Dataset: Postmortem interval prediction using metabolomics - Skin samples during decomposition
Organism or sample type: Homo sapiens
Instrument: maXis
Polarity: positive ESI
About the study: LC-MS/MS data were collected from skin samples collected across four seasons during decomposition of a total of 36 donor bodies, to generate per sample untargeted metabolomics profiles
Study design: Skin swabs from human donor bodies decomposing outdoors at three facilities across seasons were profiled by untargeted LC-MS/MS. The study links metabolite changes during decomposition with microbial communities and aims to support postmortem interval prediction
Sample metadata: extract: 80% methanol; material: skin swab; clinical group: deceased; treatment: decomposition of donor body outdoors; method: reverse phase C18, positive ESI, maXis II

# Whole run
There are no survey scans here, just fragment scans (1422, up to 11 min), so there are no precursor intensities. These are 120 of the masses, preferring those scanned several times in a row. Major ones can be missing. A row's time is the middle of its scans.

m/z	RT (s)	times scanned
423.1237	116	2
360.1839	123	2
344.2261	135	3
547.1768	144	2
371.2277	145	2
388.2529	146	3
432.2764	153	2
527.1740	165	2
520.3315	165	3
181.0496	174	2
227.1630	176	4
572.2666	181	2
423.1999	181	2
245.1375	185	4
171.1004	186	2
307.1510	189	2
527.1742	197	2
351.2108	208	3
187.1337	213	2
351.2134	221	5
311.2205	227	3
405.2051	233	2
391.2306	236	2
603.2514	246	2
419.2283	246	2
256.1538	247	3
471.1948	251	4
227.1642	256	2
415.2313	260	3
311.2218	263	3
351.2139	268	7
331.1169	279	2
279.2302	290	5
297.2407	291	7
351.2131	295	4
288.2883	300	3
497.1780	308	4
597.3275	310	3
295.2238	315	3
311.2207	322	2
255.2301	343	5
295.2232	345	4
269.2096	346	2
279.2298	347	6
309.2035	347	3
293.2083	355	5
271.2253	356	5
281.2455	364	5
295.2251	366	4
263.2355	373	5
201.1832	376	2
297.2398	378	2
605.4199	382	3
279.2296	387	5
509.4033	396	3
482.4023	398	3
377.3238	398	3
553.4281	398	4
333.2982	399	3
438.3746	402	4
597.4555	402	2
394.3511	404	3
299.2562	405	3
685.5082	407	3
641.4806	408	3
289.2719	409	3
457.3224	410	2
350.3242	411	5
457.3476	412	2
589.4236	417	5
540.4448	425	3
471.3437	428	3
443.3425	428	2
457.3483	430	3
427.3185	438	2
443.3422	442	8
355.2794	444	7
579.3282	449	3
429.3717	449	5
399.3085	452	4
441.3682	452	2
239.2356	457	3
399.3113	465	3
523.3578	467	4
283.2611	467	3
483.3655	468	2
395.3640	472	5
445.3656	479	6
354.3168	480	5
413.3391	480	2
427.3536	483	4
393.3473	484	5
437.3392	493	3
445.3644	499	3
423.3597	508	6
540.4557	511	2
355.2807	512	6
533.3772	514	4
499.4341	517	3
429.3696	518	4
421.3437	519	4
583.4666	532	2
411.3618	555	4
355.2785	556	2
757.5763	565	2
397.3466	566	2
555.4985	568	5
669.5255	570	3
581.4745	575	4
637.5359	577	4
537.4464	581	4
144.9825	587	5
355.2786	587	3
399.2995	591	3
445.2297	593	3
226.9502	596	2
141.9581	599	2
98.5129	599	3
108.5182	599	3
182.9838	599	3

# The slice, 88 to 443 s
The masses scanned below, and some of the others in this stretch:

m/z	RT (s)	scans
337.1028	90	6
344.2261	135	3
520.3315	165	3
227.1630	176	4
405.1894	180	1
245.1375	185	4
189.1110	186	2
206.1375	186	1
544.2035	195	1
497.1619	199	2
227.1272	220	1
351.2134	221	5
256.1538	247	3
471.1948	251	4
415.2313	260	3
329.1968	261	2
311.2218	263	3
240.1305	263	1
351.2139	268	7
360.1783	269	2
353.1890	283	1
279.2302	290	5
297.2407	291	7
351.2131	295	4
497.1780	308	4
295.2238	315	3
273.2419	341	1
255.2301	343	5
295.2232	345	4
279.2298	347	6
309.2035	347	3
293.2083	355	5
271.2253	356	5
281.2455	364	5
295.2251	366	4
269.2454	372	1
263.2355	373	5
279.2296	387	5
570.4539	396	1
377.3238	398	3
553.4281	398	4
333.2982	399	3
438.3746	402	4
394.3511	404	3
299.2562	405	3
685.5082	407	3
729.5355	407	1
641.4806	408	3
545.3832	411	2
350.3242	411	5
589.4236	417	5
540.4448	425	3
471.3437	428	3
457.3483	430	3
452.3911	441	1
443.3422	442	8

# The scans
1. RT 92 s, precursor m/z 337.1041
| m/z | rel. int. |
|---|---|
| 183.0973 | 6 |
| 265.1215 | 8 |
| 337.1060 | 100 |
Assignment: Diethylene glycol dibenzoate, O=C(OCCOCCOC(=O)c1ccccc1)c1ccccc1; C18H18O5, [M+Na]+. No standard was run. Estimated probability 0.91. Likely class: Benzene and substituted derivatives. Another ion of the same compound would help confirm this.

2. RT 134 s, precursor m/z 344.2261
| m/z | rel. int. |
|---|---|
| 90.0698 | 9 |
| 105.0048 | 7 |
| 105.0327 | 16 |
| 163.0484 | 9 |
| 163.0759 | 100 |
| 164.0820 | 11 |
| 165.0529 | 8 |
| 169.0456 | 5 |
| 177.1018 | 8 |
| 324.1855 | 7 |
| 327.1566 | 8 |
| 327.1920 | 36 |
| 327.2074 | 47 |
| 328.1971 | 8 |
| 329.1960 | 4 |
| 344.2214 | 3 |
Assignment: heptaethylene glycol, OCCOCCOCCOCCOCCOCCOCCO; C14H30O8, [M+NH4]+. No standard was run. Estimated probability 0.90.
Assigned peaks:
  165.0529 C9H9O3+
  163.0759 C10H11O2+
  105.0327 C7H5O+
Possible structures for C14H30O8 [M+NH4]+ (probability):
  heptaethylene glycol, OCCOCCOCCOCCOCCOCCOCCO 90%
  something else 10%

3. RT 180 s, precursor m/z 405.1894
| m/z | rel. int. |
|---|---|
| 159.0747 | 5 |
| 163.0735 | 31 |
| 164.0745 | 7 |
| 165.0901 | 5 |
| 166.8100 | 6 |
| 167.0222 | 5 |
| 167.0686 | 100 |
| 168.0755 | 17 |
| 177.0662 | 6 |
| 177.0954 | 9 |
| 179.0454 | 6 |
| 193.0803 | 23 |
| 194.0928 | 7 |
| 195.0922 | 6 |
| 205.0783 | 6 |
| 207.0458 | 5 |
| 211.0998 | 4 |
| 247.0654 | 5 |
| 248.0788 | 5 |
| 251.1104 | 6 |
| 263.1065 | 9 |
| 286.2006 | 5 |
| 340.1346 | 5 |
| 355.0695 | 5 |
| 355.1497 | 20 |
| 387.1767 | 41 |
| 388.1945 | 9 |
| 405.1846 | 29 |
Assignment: Composition C22H29O7+; not identified further. Estimated probability 0.91.
Assigned peaks:
  387.1767 C22H27O6+ (H2O lost)
  251.1104 C10H19O7+
  167.0686 C9H11O3+
  165.0901 C10H13O2+

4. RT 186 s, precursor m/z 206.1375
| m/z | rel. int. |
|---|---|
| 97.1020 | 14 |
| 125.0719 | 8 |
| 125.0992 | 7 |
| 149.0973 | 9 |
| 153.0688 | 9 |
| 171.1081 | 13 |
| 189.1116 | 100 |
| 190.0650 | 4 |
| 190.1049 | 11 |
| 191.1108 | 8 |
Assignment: Likely Azelaic acid, O=C(O)CCCCCCCC(=O)O (C9H16O4, [M+NH4]+). Estimated probability 0.80. Likely class: Fatty Acyls. This scan alone may not settle the call.
Assigned peaks:
  189.1116 C9H17O4+ (NH3 lost)
  97.1020 C7H13+
Possible structures for C9H16O4 [M+NH4]+ (probability):
  Azelaic acid, O=C(O)CCCCCCCC(=O)O 80%
  something else 20%

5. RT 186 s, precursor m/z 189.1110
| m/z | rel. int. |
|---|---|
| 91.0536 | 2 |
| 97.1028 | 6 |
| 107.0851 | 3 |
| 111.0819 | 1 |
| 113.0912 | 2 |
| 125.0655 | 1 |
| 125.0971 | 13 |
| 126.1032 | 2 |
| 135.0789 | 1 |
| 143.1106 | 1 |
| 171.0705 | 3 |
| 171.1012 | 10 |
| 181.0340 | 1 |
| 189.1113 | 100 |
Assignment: Elutes with scan 4, and the two masses fit one molecule, C9H16O4, as [M+NH4]+ there and [M+H]+ here. [M+H]+ of C9H16O4. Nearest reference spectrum Azelaic acid, O=C(O)CCCCCCCC(=O)O; the fit is partial, so an isomer is as likely. In shorthand, FA 9:1;O2. Belongs to Lipids and lipid-like molecules / Fatty Acyls.
Assigned peaks:
  189.1113 precursor
  171.1012 C9H15O3+ (H2O lost)
  135.0789 C9H11O+ (3 H2O lost)
  125.0971 C8H13O+ (CH2O2 + H2O lost)
  107.0851 C8H11+
  97.1028 C7H13+ (C2H4O4 lost)

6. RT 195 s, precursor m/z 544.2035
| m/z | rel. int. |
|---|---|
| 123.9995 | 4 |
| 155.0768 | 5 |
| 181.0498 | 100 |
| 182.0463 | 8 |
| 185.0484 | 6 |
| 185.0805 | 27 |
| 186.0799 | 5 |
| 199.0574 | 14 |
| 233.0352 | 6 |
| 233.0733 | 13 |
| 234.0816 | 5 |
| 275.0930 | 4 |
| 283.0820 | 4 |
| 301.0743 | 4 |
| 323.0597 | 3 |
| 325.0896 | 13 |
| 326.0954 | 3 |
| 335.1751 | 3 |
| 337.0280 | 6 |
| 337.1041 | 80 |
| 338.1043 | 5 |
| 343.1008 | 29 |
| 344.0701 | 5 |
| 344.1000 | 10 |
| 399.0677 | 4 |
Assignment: Composition C24H34NO13+; not identified further. Estimated probability 0.97. Likely class: Tannins.
Assigned peaks:
  344.1000 C14H18NO9+
  343.1008 C15H19O9+
  325.0896 C15H17O8+
  283.0820 C13H15O7+
  185.0805 C9H13O4+
  182.0463 C8H8NO4+
  181.0498 C9H9O4+

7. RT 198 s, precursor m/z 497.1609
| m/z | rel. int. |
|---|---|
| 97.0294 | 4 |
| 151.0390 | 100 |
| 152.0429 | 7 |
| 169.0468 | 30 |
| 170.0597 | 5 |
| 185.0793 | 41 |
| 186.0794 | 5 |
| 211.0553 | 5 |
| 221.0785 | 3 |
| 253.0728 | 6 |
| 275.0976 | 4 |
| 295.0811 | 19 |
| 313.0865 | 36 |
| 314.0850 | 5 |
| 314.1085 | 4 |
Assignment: C23H29O12+; most likely C23H28O12 as [M+H]+. No structure assigned. Estimated probability 0.96. Likely class: Tannins.
Assigned peaks:
  295.0811 C14H15O7+
  275.0976 C8H19O10+
  253.0728 C12H13O6+
  185.0793 C9H13O4+
  151.0390 C8H7O3+
Possible structures for C23H28O12 [M+H]+ (probability):
  COc1cc(C(=O)OCC2OC(Oc3cc(OC)c(OC)c(OC)c3)C(O)C(O)C2O)ccc1O 44%
  something else 56%

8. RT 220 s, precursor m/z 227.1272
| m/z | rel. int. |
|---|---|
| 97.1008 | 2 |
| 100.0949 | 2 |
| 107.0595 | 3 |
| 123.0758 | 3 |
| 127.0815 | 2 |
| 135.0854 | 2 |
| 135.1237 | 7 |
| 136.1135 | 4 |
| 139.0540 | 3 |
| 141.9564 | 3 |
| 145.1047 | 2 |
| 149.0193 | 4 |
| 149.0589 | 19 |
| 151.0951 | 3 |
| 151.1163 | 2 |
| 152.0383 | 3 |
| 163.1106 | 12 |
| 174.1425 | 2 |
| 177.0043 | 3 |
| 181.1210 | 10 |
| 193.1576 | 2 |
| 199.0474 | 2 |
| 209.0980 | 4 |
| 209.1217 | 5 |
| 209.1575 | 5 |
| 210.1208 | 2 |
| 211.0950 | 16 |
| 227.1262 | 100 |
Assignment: Composition C12H19O4+; not identified further. Estimated probability 0.96.
Assigned peaks:
  227.1262 precursor
  211.0950 C11H15O4+ (CH4 lost)
  181.1210 C11H17O2+ (CH2O2 lost)
  163.1106 C11H15O+ (CH2O2 + H2O lost)
  151.0951 C6H15O4+ (C6H4 lost)
  149.0589 C9H9O2+
  139.0540 C11H7+
  97.1008 C7H13+

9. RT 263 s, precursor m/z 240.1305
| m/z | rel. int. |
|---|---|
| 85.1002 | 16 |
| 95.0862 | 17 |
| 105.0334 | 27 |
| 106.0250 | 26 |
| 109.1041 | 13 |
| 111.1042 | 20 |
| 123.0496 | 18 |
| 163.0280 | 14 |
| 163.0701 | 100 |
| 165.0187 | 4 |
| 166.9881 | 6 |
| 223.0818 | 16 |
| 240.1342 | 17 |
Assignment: Best ion formula, uncertain: C13H19O4+. What was isolated is the M+1 isotope of that ion.

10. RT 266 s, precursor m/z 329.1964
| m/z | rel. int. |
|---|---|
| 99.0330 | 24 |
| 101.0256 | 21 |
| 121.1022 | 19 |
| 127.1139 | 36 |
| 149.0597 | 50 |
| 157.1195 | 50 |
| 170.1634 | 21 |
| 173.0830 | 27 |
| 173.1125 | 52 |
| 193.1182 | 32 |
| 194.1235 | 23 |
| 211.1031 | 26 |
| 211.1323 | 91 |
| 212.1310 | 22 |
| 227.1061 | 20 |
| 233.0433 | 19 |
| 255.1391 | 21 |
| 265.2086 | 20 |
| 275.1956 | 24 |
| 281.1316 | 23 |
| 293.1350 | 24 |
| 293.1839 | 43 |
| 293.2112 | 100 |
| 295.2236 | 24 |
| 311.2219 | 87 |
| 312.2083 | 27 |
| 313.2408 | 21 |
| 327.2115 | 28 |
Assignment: Best ion formula, uncertain: C17H29O6+. This spectrum alone may not be enough to confirm it. Some main peaks are unassigned, so the spectrum may be mixed.

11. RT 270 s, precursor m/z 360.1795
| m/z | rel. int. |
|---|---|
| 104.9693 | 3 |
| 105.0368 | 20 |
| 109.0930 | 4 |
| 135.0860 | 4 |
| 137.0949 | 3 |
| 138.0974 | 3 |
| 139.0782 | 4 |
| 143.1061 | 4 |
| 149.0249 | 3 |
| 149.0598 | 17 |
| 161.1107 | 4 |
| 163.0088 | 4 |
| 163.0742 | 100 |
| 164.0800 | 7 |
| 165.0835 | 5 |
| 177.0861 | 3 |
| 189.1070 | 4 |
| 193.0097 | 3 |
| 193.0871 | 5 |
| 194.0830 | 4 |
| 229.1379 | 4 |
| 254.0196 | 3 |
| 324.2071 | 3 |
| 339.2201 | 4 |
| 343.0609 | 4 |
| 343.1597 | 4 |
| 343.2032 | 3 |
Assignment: Composition C20H26NO5+; not identified further. Estimated probability 0.97.
Assigned peaks:
  194.0830 C10H12NO3+
  193.0871 C11H13O3+
  163.0742 C10H11O2+
  149.0598 C9H9O2+

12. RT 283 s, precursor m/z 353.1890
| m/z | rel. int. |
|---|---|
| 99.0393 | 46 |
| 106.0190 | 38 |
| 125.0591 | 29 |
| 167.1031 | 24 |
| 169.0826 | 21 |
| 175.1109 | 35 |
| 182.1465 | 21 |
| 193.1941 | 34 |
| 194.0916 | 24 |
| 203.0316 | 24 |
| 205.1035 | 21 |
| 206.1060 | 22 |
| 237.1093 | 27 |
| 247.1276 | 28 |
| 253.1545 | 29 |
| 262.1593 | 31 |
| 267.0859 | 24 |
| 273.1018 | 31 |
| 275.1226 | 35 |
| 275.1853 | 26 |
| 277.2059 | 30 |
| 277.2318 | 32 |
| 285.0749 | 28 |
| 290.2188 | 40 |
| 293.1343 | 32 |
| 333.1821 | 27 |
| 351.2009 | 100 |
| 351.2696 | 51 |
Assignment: Best ion formula, uncertain: C17H30NaO6+. Another ion of the same compound would help confirm this.

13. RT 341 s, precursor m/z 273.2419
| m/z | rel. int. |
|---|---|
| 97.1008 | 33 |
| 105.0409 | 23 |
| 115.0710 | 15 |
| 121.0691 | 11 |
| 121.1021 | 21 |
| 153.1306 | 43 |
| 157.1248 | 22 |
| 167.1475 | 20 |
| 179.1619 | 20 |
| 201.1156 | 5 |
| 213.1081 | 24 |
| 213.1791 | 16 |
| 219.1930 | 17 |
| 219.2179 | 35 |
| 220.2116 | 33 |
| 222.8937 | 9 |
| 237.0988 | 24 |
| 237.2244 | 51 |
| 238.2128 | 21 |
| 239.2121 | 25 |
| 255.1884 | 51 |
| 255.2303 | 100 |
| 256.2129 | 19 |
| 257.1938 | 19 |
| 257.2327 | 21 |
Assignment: Best ion formula, uncertain: C16H33O3+. Some main peaks are unassigned, so the spectrum may be mixed.

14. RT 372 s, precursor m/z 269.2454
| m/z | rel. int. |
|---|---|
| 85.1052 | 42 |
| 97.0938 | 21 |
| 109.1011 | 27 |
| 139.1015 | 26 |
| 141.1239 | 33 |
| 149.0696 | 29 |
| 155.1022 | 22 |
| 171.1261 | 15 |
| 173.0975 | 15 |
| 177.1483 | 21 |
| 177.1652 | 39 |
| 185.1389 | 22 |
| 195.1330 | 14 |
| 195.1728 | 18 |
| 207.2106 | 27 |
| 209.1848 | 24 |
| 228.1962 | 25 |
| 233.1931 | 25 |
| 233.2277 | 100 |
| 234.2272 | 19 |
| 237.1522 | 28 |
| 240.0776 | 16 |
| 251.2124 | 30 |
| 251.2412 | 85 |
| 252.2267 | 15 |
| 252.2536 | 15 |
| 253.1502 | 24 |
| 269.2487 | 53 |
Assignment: Best ion formula, uncertain: C17H33O2+. This scan alone may not settle the call. Some main peaks are unassigned, so the spectrum may be mixed.

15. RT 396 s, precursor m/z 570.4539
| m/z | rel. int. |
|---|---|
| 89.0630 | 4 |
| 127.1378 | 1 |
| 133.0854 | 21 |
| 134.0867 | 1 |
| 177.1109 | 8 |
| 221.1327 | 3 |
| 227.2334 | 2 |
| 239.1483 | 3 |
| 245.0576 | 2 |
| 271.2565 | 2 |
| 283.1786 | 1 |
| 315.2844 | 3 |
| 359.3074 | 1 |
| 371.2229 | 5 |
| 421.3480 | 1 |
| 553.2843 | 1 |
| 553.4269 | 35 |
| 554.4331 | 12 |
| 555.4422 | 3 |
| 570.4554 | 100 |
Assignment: C29H64NO9+; most likely C29H60O9 as [M+NH4]+. No structure assigned. Estimated probability 0.92. Likely class: Organooxygen compounds.
Assigned peaks:
  570.4554 precursor
  553.4269 C29H61O9+ (NH3 lost)
  239.1483 C10H23O6+
  221.1327 C17H17+
  177.1109 C8H17O4+
  133.0854 C6H13O3+
Possible structures for C29H60O9 [M+NH4]+ (probability):
  CCCCCCCCCCCCCOCCOCCOCCOCCOCCOCCOCCOCCO 33%
  CC(C)CCCCCCCCCCOCCOCCOCCOCCOCCOCCOCCOCCO 7%
  something else 60%

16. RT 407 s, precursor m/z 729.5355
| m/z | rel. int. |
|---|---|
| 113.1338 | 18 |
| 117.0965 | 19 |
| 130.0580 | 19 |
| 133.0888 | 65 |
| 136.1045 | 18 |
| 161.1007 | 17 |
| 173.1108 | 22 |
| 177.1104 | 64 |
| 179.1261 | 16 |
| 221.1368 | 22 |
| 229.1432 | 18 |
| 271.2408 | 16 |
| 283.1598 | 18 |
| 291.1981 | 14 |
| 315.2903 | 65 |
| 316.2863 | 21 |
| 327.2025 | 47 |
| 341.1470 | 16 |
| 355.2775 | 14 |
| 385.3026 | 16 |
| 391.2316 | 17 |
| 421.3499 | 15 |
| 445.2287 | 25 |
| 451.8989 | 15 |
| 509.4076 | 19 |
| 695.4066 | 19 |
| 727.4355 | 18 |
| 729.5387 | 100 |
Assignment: Best ion formula, uncertain: C37H77O13+. This scan alone may not settle the call. Estimated probability 0.74.
Assigned peaks:
  729.5387 precursor
  509.4076 C27H57O8+
  445.2287 C18H37O12+
  421.3499 C23H49O6+
  391.2316 C19H35O8+
  341.1470 C13H25O10+
  327.2025 C14H31O8+
  315.2903 C19H39O3+
  291.1981 C18H27O3+
  271.2408 C20H31+
  229.1432 C12H21O4+
  221.1368 C10H21O5+
  179.1261 C8H19O4+
  177.1104 C8H17O4+
  113.1338 C8H17+
Possible structures for C37H76O13 [M+H]+ (probability):
  CCCCCCCCCCCCCOCCOCCOCCOCCOCCOCCOCCOCCOCCOCCOCCOCCO 13%
  CC(C)CCCCCCCCCCOCCOCCOCCOCCOCCOCCOCCOCCOCCOCCOCCOCCO 3%
  something else 84%

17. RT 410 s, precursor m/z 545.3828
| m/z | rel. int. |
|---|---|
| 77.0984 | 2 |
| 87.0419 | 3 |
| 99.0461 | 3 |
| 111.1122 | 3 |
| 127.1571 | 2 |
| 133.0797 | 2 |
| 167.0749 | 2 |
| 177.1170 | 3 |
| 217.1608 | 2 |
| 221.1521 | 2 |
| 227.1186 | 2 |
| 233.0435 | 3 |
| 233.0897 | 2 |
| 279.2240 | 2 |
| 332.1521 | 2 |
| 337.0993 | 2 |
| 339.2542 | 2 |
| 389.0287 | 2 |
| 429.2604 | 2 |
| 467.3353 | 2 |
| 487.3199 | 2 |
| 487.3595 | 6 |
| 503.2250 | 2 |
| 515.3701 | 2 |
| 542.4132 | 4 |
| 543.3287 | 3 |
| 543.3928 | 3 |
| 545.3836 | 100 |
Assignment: Precursor loses CH2O to 515.3701, C6H6 to 467.3353. No confident formula. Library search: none.

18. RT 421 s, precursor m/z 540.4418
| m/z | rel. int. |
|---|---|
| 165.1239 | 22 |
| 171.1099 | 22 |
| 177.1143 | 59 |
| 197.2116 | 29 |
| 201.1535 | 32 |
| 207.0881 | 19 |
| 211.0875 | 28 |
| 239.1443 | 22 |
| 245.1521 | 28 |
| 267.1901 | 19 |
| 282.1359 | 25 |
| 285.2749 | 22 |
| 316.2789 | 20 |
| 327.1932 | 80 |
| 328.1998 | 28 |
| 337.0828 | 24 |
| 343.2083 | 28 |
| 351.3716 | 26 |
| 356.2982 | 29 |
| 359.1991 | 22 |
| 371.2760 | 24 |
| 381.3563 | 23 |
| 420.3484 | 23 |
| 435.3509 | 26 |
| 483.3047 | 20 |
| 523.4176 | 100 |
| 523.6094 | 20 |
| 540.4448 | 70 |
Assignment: Best ion formula, uncertain: C28H62NO8+. This scan alone may not settle the call.

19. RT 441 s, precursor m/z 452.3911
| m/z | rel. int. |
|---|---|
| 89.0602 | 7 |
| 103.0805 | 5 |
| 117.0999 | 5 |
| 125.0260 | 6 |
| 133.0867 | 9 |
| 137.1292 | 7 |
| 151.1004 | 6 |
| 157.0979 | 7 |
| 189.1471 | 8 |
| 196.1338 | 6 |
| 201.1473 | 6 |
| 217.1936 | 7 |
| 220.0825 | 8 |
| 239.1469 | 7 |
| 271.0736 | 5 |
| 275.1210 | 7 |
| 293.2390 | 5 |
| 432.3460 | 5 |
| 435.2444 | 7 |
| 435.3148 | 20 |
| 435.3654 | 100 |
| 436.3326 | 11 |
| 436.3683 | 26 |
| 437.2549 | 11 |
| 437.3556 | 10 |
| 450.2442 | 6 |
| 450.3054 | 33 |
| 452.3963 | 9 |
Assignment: Precursor loses NH3 to 435.3654. Low-mass fragments fit 89.0602 C4H9O2+. No confident formula. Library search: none.

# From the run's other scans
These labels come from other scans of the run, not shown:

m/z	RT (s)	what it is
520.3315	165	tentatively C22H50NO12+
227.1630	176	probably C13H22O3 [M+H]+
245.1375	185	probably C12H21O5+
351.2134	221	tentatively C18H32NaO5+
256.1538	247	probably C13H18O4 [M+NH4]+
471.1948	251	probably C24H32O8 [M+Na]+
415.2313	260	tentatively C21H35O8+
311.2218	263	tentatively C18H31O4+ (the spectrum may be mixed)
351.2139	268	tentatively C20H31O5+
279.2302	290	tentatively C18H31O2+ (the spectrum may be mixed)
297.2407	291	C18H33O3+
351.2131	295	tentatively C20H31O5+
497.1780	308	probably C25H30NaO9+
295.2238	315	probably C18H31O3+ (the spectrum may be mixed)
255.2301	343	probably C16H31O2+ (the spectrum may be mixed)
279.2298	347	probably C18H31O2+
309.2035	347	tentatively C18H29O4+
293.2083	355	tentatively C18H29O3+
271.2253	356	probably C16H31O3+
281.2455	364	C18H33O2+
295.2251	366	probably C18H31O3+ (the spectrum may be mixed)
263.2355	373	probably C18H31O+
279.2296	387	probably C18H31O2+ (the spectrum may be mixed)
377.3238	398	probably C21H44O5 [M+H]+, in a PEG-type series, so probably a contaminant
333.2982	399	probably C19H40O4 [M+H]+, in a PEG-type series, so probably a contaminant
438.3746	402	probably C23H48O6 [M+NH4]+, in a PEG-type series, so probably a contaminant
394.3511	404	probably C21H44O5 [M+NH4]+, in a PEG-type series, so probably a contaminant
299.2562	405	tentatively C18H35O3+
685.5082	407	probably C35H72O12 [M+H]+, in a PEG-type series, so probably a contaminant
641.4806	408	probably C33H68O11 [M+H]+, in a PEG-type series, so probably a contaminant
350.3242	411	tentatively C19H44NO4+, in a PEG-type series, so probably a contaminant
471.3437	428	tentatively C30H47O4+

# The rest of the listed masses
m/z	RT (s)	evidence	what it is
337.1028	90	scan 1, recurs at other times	likely Diethylene glycol dibenzoate, C18H18O5 [M+Na]+, usually a lab contaminant (perhaps background, or a peak's tail)
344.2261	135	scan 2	heptaethylene glycol, C14H30O8 [M+NH4]+, usually a lab contaminant
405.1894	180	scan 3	C22H29O7+
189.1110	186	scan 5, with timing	probably [M+H]+ of the molecule that gives 206.1375 (likely Azelaic acid)
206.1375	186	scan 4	likely Azelaic acid, C9H16O4 [M+NH4]+
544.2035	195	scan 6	C24H34NO13+
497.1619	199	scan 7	probably C23H28O12 [M+H]+
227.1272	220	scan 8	C12H19O4+
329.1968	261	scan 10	tentatively C17H29O6+ (the spectrum may be mixed)
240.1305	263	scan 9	perhaps an isotope peak of C13H19O4+
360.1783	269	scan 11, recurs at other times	C20H26NO5+ (perhaps background, or a peak's tail)
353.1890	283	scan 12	tentatively C17H30NaO6+
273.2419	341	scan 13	tentatively C16H33O3+ (the spectrum may be mixed)
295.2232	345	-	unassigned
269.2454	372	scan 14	tentatively C17H33O2+ (the spectrum may be mixed)
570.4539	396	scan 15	probably C29H60O9 [M+NH4]+, in a PEG-type series, so probably a contaminant
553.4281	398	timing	probably [M+H]+ of the molecule that gives 570.4539 (C29H60O9), in a PEG-type series, so probably a contaminant
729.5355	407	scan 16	tentatively C37H77O13+, in a PEG-type series, so probably a contaminant
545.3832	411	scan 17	unassigned
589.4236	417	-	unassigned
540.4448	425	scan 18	tentatively C28H62NO8+, in a PEG-type series, so probably a contaminant
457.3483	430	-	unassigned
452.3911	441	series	probably a PEG-type polymer or detergent, in a series with steps of C2H4O
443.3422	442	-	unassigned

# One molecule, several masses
- At 186 s, 2 masses probably come from one molecule, likely Azelaic acid (C9H16O4): 206.1375 [M+NH4]+ and 189.1110 [M+H]+.
- At 396 s, 2 masses probably come from one molecule, C29H60O9, in a PEG-type series, so probably a contaminant: 570.4539 [M+NH4]+ and 553.4281 [M+H]+.